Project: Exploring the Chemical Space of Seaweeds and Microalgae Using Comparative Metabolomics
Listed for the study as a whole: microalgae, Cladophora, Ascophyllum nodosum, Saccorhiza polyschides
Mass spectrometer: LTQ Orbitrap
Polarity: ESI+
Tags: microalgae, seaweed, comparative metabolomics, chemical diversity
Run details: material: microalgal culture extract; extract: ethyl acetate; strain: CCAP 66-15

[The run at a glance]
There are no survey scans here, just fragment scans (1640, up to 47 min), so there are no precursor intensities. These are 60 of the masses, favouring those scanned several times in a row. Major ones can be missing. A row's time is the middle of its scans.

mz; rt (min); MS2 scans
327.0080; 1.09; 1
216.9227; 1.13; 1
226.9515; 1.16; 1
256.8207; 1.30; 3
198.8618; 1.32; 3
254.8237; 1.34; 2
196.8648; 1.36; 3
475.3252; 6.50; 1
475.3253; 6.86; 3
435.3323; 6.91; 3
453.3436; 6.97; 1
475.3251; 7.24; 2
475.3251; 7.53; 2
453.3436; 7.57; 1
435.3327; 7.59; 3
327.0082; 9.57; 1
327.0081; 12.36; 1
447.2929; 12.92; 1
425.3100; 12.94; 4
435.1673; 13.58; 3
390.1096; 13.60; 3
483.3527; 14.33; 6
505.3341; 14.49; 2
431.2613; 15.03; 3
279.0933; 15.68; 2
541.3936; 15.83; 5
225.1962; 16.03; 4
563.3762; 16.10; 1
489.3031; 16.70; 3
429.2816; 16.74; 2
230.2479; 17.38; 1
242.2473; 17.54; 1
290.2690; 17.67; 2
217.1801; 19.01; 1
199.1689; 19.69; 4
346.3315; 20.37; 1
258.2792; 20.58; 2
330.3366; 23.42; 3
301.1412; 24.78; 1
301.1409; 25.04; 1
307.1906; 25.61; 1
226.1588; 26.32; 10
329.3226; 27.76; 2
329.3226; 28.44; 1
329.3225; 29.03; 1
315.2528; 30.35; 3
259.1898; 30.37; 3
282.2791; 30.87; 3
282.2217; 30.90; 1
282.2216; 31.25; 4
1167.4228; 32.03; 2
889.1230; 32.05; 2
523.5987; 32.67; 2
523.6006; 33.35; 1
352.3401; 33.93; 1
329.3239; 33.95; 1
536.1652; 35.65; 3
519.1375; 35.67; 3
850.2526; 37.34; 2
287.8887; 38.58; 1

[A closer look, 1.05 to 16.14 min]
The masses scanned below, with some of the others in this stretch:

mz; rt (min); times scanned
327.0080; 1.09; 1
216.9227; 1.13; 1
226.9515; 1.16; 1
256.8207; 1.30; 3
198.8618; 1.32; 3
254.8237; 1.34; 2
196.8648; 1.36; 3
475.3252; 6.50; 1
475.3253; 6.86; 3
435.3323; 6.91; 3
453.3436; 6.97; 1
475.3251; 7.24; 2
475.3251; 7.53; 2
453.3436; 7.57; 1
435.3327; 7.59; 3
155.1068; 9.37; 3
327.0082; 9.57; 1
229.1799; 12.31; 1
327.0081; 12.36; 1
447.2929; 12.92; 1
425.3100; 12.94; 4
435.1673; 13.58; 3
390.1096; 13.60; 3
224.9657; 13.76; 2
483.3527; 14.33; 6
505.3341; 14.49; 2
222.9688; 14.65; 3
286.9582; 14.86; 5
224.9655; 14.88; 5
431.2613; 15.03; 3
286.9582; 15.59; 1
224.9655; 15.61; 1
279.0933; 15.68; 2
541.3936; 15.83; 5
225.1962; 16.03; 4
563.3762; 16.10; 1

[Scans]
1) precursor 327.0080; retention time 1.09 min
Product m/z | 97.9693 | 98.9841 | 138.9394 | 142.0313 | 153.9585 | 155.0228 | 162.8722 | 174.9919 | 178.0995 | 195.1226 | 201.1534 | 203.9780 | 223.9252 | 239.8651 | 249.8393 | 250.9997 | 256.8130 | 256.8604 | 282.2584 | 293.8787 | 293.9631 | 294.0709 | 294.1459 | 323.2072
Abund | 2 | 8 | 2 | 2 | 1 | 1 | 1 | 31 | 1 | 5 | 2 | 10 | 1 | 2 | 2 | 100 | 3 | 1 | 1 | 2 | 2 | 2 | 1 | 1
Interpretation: Best ion formula, uncertain: C9H19Cl3O4P+. The call may need more than this one scan.
Chance of each structure for C9H18Cl3O4P [M+H]+:
  Tris(1-chloro-2-propyl)phosphate, CC(CCl)OP(=O)(OC(C)CCl)OC(C)CCl: 0.19
  something else: 0.81

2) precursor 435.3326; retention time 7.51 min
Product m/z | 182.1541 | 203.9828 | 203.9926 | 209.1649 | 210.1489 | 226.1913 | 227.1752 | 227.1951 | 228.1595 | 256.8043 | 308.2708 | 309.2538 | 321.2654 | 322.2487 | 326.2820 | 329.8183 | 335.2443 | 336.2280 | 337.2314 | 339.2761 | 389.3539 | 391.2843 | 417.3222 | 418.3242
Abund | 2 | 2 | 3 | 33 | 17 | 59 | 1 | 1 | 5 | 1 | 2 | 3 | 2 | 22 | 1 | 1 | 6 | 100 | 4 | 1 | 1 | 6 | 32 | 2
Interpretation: Best ion formula, uncertain: C24H43N4O3+. This ion alone may not settle the call.
Annotated peaks:
  417.3222: C24H41N4O2+ (loss of H2O)
  336.2280: C18H30N3O3+ (loss of C6H13N)
  335.2443: C18H31N4O2+
  322.2487: C18H32N3O2+
  228.1595: C12H22NO3+
  226.1913: C12H24N3O+
  210.1489: C12H20NO2+
  209.1649: C12H21N2O+

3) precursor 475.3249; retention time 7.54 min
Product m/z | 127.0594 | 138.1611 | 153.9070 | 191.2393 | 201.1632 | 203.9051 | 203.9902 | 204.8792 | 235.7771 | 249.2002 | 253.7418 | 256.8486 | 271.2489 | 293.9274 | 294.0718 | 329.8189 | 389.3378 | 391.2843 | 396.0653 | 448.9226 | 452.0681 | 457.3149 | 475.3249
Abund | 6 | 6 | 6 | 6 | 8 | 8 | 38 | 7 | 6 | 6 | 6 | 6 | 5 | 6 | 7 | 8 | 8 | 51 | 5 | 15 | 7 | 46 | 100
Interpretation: Ion formula C24H44N4NaO4+; adduct and structure open. This scan alone may not settle the call.

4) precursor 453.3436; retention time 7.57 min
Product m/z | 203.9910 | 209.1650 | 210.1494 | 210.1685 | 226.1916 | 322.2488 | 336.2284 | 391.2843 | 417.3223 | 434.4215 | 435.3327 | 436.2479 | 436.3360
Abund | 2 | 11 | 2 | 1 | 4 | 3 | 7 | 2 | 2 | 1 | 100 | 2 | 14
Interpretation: Tentatively O=C1CCCCC(=O)NCCCCCCNC(=O)CCCCC(=O)NCCCCCCN1 (C24H44N4O4, [M+H]+).
Chance of each structure for C24H44N4O4 [M+H]+:
  O=C1CCCCC(=O)NCCCCCCNC(=O)CCCCC(=O)NCCCCCCN1: 0.64
  O=C1CCCCCNC(=O)CCCCCNC(=O)CCCCCNC(=O)CCCCCN1: 0.08
  something else: 0.28
Annotated peaks:
  435.3327: C24H43N4O3+ (loss of H2O)
  336.2284: C18H30N3O3+
  226.1916: C12H24N3O+
  209.1650: C12H21N2O+

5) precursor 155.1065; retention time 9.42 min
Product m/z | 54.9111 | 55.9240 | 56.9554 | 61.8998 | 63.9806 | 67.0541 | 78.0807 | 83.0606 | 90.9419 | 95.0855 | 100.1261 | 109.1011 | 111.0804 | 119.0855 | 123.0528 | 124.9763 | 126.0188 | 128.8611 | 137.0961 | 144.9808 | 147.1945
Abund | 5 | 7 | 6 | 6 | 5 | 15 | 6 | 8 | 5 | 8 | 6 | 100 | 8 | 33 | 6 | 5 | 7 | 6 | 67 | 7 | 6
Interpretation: Best ion formula, uncertain: C9H15O2+. Possibly formed in the source.
Annotated peaks:
  137.0961: C9H13O+ (loss of H2O)
  119.0855: C9H11+ (loss of 2 H2O)
  111.0804: C7H11O+ (loss of C2H4O)
  109.1011: C8H13+ (loss of CH2O2)
  95.0855: C7H11+ (loss of C2H4O2)
  67.0541: C5H7+ (loss of C4H8O2)

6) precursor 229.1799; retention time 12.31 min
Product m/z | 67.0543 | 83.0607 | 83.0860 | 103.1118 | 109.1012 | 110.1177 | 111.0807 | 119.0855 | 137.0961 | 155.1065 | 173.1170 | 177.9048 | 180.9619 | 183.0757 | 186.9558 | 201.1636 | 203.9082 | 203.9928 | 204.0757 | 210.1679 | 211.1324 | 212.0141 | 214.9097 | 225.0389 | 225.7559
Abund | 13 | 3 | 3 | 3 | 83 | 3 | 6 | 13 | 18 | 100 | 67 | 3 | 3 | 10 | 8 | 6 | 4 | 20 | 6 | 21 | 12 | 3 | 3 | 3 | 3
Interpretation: Likely formula C13H24O3 ([M+H]+, ion C13H25O3+).
Annotated peaks:
  173.1170: C9H17O3+ (loss of C4H8)
  155.1065: C9H15O2+ (loss of C4H10O)
  119.0855: C9H11+
  111.0807: C7H11O+
  109.1012: C8H13+
  67.0543: C5H7+

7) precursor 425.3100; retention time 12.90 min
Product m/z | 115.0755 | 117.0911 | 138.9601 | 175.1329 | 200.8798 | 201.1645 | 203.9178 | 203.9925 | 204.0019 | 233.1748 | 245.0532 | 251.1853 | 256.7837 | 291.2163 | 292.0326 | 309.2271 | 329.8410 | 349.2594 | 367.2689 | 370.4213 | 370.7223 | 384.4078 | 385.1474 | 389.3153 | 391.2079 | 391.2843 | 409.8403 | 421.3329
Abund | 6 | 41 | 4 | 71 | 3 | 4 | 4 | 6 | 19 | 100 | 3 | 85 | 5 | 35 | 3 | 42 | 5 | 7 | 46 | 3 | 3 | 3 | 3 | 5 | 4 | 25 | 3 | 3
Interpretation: [M+H]+ of C21H44O8; a weak lead is PPG (7), CC(O)COC(C)COC(C)COC(C)COC(C)COC(C)COC(C)CO or something close to it.
Chance of each structure for C21H44O8 [M+H]+:
  PPG (7), CC(O)COC(C)COC(C)COC(C)COC(C)COC(C)COC(C)CO: 0.11
  OCCCOCCCOCCCOCCCOCCCOCCCOCCCO: 0.04
  something else: 0.85
Annotated peaks:
  367.2689: C18H39O7+ (loss of C3H6O)
  349.2594: C18H37O6+ (loss of C3H8O2)
  309.2271: C15H33O6+
  291.2163: C15H31O5+
  251.1853: C12H27O5+
  233.1748: C12H25O4+
  201.1645: C15H21+
  175.1329: C9H19O3+
  117.0911: C6H13O2+
  115.0755: C6H11O2+

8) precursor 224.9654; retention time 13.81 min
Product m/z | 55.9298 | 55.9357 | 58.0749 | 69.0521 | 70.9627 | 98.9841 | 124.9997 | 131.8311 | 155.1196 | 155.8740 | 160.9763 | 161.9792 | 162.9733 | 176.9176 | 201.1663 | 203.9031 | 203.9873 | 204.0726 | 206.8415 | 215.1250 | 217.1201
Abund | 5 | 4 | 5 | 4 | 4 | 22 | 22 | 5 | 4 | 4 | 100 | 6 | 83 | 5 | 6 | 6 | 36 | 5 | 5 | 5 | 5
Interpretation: Reads as inorganic or metal-containing ion.

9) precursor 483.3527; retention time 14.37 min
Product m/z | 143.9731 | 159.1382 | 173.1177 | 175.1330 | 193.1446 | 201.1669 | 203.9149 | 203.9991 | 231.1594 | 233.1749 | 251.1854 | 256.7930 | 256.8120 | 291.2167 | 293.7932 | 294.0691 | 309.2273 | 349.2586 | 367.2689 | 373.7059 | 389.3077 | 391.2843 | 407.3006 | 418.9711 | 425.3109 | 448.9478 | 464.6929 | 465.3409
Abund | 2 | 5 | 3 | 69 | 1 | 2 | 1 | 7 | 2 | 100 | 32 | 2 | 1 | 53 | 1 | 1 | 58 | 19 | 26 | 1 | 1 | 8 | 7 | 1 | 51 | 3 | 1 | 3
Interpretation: Tentatively PPG (8), CC(O)COC(C)COC(C)COC(C)COC(C)COC(C)COC(C)COC(C)CO (C24H50O9, [M+H]+).
Chance of each structure for C24H50O9 [M+H]+:
  PPG (8), CC(O)COC(C)COC(C)COC(C)COC(C)COC(C)COC(C)COC(C)CO: 0.65
  OCCCOCCCOCCCOCCCOCCCOCCCOCCCOCCCO: 0.06
  something else: 0.29
Annotated peaks:
  425.3109: C21H45O8+ (loss of C3H6O)
  407.3006: C21H43O7+ (loss of C3H8O2)
  367.2689: C18H39O7+
  349.2586: C18H37O6+
  309.2273: C15H33O6+
  291.2167: C15H31O5+
  251.1854: C12H27O5+
  233.1749: C12H25O4+
  175.1330: C9H19O3+
  159.1382: C9H19O2+

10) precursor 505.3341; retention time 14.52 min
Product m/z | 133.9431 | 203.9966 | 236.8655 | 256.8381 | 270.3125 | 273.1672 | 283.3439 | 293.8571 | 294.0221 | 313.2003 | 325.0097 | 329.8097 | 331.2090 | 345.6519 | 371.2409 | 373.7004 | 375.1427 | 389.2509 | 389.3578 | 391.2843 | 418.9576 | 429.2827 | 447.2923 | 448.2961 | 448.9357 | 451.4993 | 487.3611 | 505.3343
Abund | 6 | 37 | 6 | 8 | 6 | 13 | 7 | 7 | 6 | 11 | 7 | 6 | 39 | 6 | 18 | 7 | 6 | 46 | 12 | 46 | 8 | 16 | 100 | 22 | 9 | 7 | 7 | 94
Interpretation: [M+Na]+ of C24H50O9; a weak lead is PPG (8), CC(O)COC(C)COC(C)COC(C)COC(C)COC(C)COC(C)COC(C)CO or something close to it. This ion alone may not settle the call.
Annotated peaks:
  505.3343: precursor
  447.2923: C21H44NaO8+ (loss of C3H6O)
  429.2827: C21H42NaO7+ (loss of C3H8O2)
  389.2509: C18H38NaO7+
  371.2409: C18H36NaO6+
  331.2090: C15H32NaO6+
  273.1672: C12H26NaO5+

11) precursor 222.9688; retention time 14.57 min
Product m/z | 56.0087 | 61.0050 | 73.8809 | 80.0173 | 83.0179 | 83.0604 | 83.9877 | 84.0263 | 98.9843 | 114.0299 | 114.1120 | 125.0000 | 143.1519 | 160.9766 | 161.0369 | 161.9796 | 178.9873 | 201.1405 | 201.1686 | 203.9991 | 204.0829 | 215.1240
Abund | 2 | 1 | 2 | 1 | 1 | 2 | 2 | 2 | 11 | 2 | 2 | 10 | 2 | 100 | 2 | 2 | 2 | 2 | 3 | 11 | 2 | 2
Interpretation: Ion formula C4H10Cl2O4P+; adduct and structure open. Possibly formed in the source.

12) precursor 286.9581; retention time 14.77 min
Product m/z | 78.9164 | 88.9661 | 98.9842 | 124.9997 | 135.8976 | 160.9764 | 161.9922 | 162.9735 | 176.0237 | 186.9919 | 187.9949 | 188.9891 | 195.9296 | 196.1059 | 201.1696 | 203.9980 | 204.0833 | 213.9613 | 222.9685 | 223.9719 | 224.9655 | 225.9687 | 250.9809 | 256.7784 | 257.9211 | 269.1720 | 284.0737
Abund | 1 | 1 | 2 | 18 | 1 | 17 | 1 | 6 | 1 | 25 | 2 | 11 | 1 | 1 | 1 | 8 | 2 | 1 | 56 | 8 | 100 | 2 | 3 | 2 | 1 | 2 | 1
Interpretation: Reads as inorganic or metal-containing ion.

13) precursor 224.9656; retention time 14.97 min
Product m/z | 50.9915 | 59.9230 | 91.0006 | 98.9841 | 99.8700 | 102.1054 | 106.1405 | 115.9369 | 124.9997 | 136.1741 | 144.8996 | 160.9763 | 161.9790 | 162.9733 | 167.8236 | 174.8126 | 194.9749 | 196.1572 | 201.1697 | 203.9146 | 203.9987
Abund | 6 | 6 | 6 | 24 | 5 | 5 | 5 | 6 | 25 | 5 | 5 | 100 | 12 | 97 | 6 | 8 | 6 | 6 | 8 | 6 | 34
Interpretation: Reads as inorganic or metal-containing ion.

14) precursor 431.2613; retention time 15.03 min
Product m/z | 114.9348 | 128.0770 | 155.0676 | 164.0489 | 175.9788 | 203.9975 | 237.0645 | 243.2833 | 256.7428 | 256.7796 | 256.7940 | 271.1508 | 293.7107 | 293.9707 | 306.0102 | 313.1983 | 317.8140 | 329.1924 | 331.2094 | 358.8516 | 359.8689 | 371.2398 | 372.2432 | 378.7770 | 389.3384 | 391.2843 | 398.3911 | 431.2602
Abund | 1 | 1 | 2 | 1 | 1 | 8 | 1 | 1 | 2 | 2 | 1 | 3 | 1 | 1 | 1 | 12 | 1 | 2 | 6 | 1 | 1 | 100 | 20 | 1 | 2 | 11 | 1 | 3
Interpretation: Losses from the precursor: C2H4O2 to 371.2398. Formula candidates: C26H39O3S+ 0.16.

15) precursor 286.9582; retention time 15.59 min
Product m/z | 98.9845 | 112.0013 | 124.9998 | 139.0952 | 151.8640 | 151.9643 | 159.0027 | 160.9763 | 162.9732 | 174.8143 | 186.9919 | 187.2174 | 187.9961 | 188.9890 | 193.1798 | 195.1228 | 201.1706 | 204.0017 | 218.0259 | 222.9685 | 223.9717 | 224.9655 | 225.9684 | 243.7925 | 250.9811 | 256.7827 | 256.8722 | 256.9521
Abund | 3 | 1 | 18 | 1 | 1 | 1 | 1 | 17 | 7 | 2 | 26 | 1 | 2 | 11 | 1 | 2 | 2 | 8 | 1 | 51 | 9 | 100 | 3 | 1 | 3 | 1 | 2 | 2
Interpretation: Best ion formula, uncertain: C6H13Cl3O4P+. The selected precursor is its M+2 isotope peak.

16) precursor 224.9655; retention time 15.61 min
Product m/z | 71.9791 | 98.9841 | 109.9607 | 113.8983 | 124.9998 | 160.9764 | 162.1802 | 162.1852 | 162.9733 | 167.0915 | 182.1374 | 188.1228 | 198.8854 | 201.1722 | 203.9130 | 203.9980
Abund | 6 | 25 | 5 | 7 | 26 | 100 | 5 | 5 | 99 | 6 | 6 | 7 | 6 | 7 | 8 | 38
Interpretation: Reads as inorganic or metal-containing ion.

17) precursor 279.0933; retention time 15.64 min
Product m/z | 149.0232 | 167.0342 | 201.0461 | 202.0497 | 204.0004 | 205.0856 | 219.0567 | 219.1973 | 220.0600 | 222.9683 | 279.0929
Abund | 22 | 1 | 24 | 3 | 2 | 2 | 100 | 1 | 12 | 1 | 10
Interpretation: Best ion formula, uncertain: C18H16OP+. Some main peaks are unassigned, so the spectrum may be mixed.

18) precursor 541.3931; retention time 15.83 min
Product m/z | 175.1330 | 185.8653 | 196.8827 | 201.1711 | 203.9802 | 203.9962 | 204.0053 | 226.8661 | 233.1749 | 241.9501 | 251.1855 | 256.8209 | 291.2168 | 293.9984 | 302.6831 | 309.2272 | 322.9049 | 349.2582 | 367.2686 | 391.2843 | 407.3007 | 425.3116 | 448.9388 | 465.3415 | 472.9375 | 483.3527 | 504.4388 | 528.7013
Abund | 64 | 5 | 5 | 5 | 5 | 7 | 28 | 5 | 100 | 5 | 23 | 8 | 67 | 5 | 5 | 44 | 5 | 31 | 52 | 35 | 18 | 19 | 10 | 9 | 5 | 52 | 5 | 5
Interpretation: [M+H]+ of C27H56O10, probably PPG (9), CC(O)COC(C)COC(C)COC(C)COC(C)COC(C)COC(C)COC(C)COC(C)CO.
Chance of each structure for C27H56O10 [M+H]+:
  PPG (9), CC(O)COC(C)COC(C)COC(C)COC(C)COC(C)COC(C)COC(C)COC(C)CO: 0.72
  something else: 0.28
Annotated peaks:
  483.3527: C24H51O9+ (loss of C3H6O)
  465.3415: C24H49O8+ (loss of C3H8O2)
  425.3116: C21H45O8+
  407.3007: C21H43O7+
  367.2686: C18H39O7+
  349.2582: C18H37O6+
  309.2272: C15H33O6+
  291.2168: C15H31O5+
  251.1855: C12H27O5+
  233.1749: C12H25O4+
  175.1330: C9H19O3+

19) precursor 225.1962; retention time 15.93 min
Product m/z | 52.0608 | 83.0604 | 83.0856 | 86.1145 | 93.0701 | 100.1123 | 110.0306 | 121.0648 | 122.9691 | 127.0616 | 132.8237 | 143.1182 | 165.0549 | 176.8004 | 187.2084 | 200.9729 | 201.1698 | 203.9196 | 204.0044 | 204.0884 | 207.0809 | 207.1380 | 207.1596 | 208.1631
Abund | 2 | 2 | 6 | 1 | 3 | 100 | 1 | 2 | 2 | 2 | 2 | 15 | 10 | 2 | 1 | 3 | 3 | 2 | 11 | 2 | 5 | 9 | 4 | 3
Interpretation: [M+H]+ of C13H24N2O, probably Dicyclohexylurea, O=C(NC1CCCCC1)NC1CCCCC1.
Chance of each structure for C13H24N2O [M+H]+:
  Dicyclohexylurea, O=C(NC1CCCCC1)NC1CCCCC1: 0.78
  something else: 0.22
Annotated peaks:
  143.1182: C7H15N2O+ (piece *NC(=O)NC1CCCCC1)
  100.1123: C6H14N+ (piece *NC1CCCCC1)
  83.0856: C6H11+ (piece *C1CCCCC1)

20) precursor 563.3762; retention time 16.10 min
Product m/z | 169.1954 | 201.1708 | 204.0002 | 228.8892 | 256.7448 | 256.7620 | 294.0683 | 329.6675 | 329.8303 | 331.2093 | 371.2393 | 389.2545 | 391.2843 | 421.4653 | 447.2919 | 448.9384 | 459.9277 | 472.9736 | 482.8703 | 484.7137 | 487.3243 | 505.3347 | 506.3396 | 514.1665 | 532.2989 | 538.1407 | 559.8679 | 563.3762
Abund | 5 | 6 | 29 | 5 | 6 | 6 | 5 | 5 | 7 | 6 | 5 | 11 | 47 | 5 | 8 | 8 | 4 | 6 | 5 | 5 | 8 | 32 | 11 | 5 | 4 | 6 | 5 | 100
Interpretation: Best ion formula, uncertain: C27H56NaO10+. This scan alone may not settle the call.

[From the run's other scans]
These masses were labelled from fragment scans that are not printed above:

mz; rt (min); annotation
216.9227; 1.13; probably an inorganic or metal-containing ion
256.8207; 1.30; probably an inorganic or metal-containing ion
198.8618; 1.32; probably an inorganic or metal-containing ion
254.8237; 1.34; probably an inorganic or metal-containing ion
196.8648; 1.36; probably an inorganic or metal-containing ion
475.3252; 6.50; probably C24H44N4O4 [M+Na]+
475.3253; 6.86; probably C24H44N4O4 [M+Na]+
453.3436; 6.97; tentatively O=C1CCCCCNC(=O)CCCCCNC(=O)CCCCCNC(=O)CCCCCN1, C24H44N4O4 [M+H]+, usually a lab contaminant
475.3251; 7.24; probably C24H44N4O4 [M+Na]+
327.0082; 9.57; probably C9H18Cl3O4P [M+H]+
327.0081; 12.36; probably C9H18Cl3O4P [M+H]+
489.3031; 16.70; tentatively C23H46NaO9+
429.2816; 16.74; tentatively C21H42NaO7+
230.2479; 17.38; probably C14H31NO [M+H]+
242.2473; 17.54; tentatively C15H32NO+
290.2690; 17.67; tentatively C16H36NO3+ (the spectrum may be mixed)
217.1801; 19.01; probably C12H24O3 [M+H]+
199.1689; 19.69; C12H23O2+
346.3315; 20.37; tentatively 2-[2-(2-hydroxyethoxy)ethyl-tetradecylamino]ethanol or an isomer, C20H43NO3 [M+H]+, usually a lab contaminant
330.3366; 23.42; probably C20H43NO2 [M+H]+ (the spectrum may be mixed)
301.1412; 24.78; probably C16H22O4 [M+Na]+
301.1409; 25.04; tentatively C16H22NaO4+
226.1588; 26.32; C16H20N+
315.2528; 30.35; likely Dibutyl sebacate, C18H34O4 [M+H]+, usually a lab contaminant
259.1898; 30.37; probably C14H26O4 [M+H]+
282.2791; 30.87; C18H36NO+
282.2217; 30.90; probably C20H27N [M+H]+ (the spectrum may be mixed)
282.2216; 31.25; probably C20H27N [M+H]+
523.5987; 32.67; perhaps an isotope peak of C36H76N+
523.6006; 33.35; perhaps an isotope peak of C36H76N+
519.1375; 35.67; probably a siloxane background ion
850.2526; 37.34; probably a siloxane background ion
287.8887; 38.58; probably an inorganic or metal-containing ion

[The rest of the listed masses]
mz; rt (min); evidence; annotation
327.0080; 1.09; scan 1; tentatively C9H19Cl3O4P+
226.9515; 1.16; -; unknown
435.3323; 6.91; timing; probably [M+H-H2O]+ of the molecule that gives 453.3436 (tentatively O=C1CCCCCNC(=O)CCCCCNC(=O)CCCCCNC(=O)CCCCCN1), usually a lab contaminant
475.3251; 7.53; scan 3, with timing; probably [M+Na]+ of the molecule that gives 453.3436 (tentatively O=C1CCCCC(=O)NCCCCCCNC(=O)CCCCC(=O)NCCCCCCN1), usually a lab contaminant
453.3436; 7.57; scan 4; tentatively O=C1CCCCC(=O)NCCCCCCNC(=O)CCCCC(=O)NCCCCCCN1, C24H44N4O4 [M+H]+, usually a lab contaminant
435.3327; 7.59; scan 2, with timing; probably [M+H-H2O]+ of the molecule that gives 453.3436 (tentatively O=C1CCCCC(=O)NCCCCCCNC(=O)CCCCC(=O)NCCCCCCN1), usually a lab contaminant
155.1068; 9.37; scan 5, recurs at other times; tentatively C9H15O2+ (perhaps background, or a peak's tail)
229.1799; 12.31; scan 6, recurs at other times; probably C13H24O3 [M+H]+ (perhaps background, or a peak's tail)
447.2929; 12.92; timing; probably [M+Na]+ of the molecule that gives 425.3100 (tentatively PPG (7) or an isomer), usually a lab contaminant
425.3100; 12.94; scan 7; tentatively PPG (7) or an isomer, C21H44O8 [M+H]+, usually a lab contaminant
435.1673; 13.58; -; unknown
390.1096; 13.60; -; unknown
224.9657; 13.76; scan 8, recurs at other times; probably an inorganic or metal-containing ion (perhaps background, or a peak's tail)
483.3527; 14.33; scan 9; tentatively PPG (8), C24H50O9 [M+H]+, usually a lab contaminant
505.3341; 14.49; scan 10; tentatively PPG (8) or an isomer, C24H50O9 [M+Na]+, usually a lab contaminant
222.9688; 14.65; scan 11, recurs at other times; probably C4H10Cl2O4P+ (perhaps background, or a peak's tail)
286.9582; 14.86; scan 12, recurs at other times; probably an inorganic or metal-containing ion (perhaps background, or a peak's tail)
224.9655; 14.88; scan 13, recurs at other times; probably an inorganic or metal-containing ion (perhaps background, or a peak's tail)
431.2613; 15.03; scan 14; unknown
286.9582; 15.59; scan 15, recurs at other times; perhaps an isotope peak of C6H13Cl3O4P+ (perhaps background, or a peak's tail)
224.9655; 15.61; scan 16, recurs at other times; probably an inorganic or metal-containing ion (perhaps background, or a peak's tail)
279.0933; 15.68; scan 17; tentatively C18H16OP+ (the spectrum may be mixed)
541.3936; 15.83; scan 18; likely PPG (9), C27H56O10 [M+H]+, usually a lab contaminant
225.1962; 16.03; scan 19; likely Dicyclohexylurea, C13H24N2O [M+H]+, usually a lab contaminant
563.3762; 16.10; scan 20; tentatively C27H56NaO10+
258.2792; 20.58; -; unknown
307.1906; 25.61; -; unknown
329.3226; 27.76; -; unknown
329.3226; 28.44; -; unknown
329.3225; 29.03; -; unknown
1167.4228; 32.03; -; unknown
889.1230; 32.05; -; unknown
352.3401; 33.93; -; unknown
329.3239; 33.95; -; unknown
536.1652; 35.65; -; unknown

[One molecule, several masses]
- At 6.97 min, 2 masses probably come from one molecule, tentatively O=C1CCCCCNC(=O)CCCCCNC(=O)CCCCCNC(=O)CCCCCN1 (C24H44N4O4), usually a lab contaminant: 453.3436 [M+H]+ and 435.3323 [M+H-H2O]+.
- At 7.57 min, 3 masses probably come from one molecule, tentatively O=C1CCCCC(=O)NCCCCCCNC(=O)CCCCC(=O)NCCCCCCN1 (C24H44N4O4), usually a lab contaminant: 453.3436 [M+H]+, 475.3251 [M+Na]+ and 435.3327 [M+H-H2O]+.
- At 12.94 min, 2 masses probably come from one molecule, tentatively PPG (7) or an isomer (C21H44O8), usually a lab contaminant: 425.3100 [M+H]+ and 447.2929 [M+Na]+.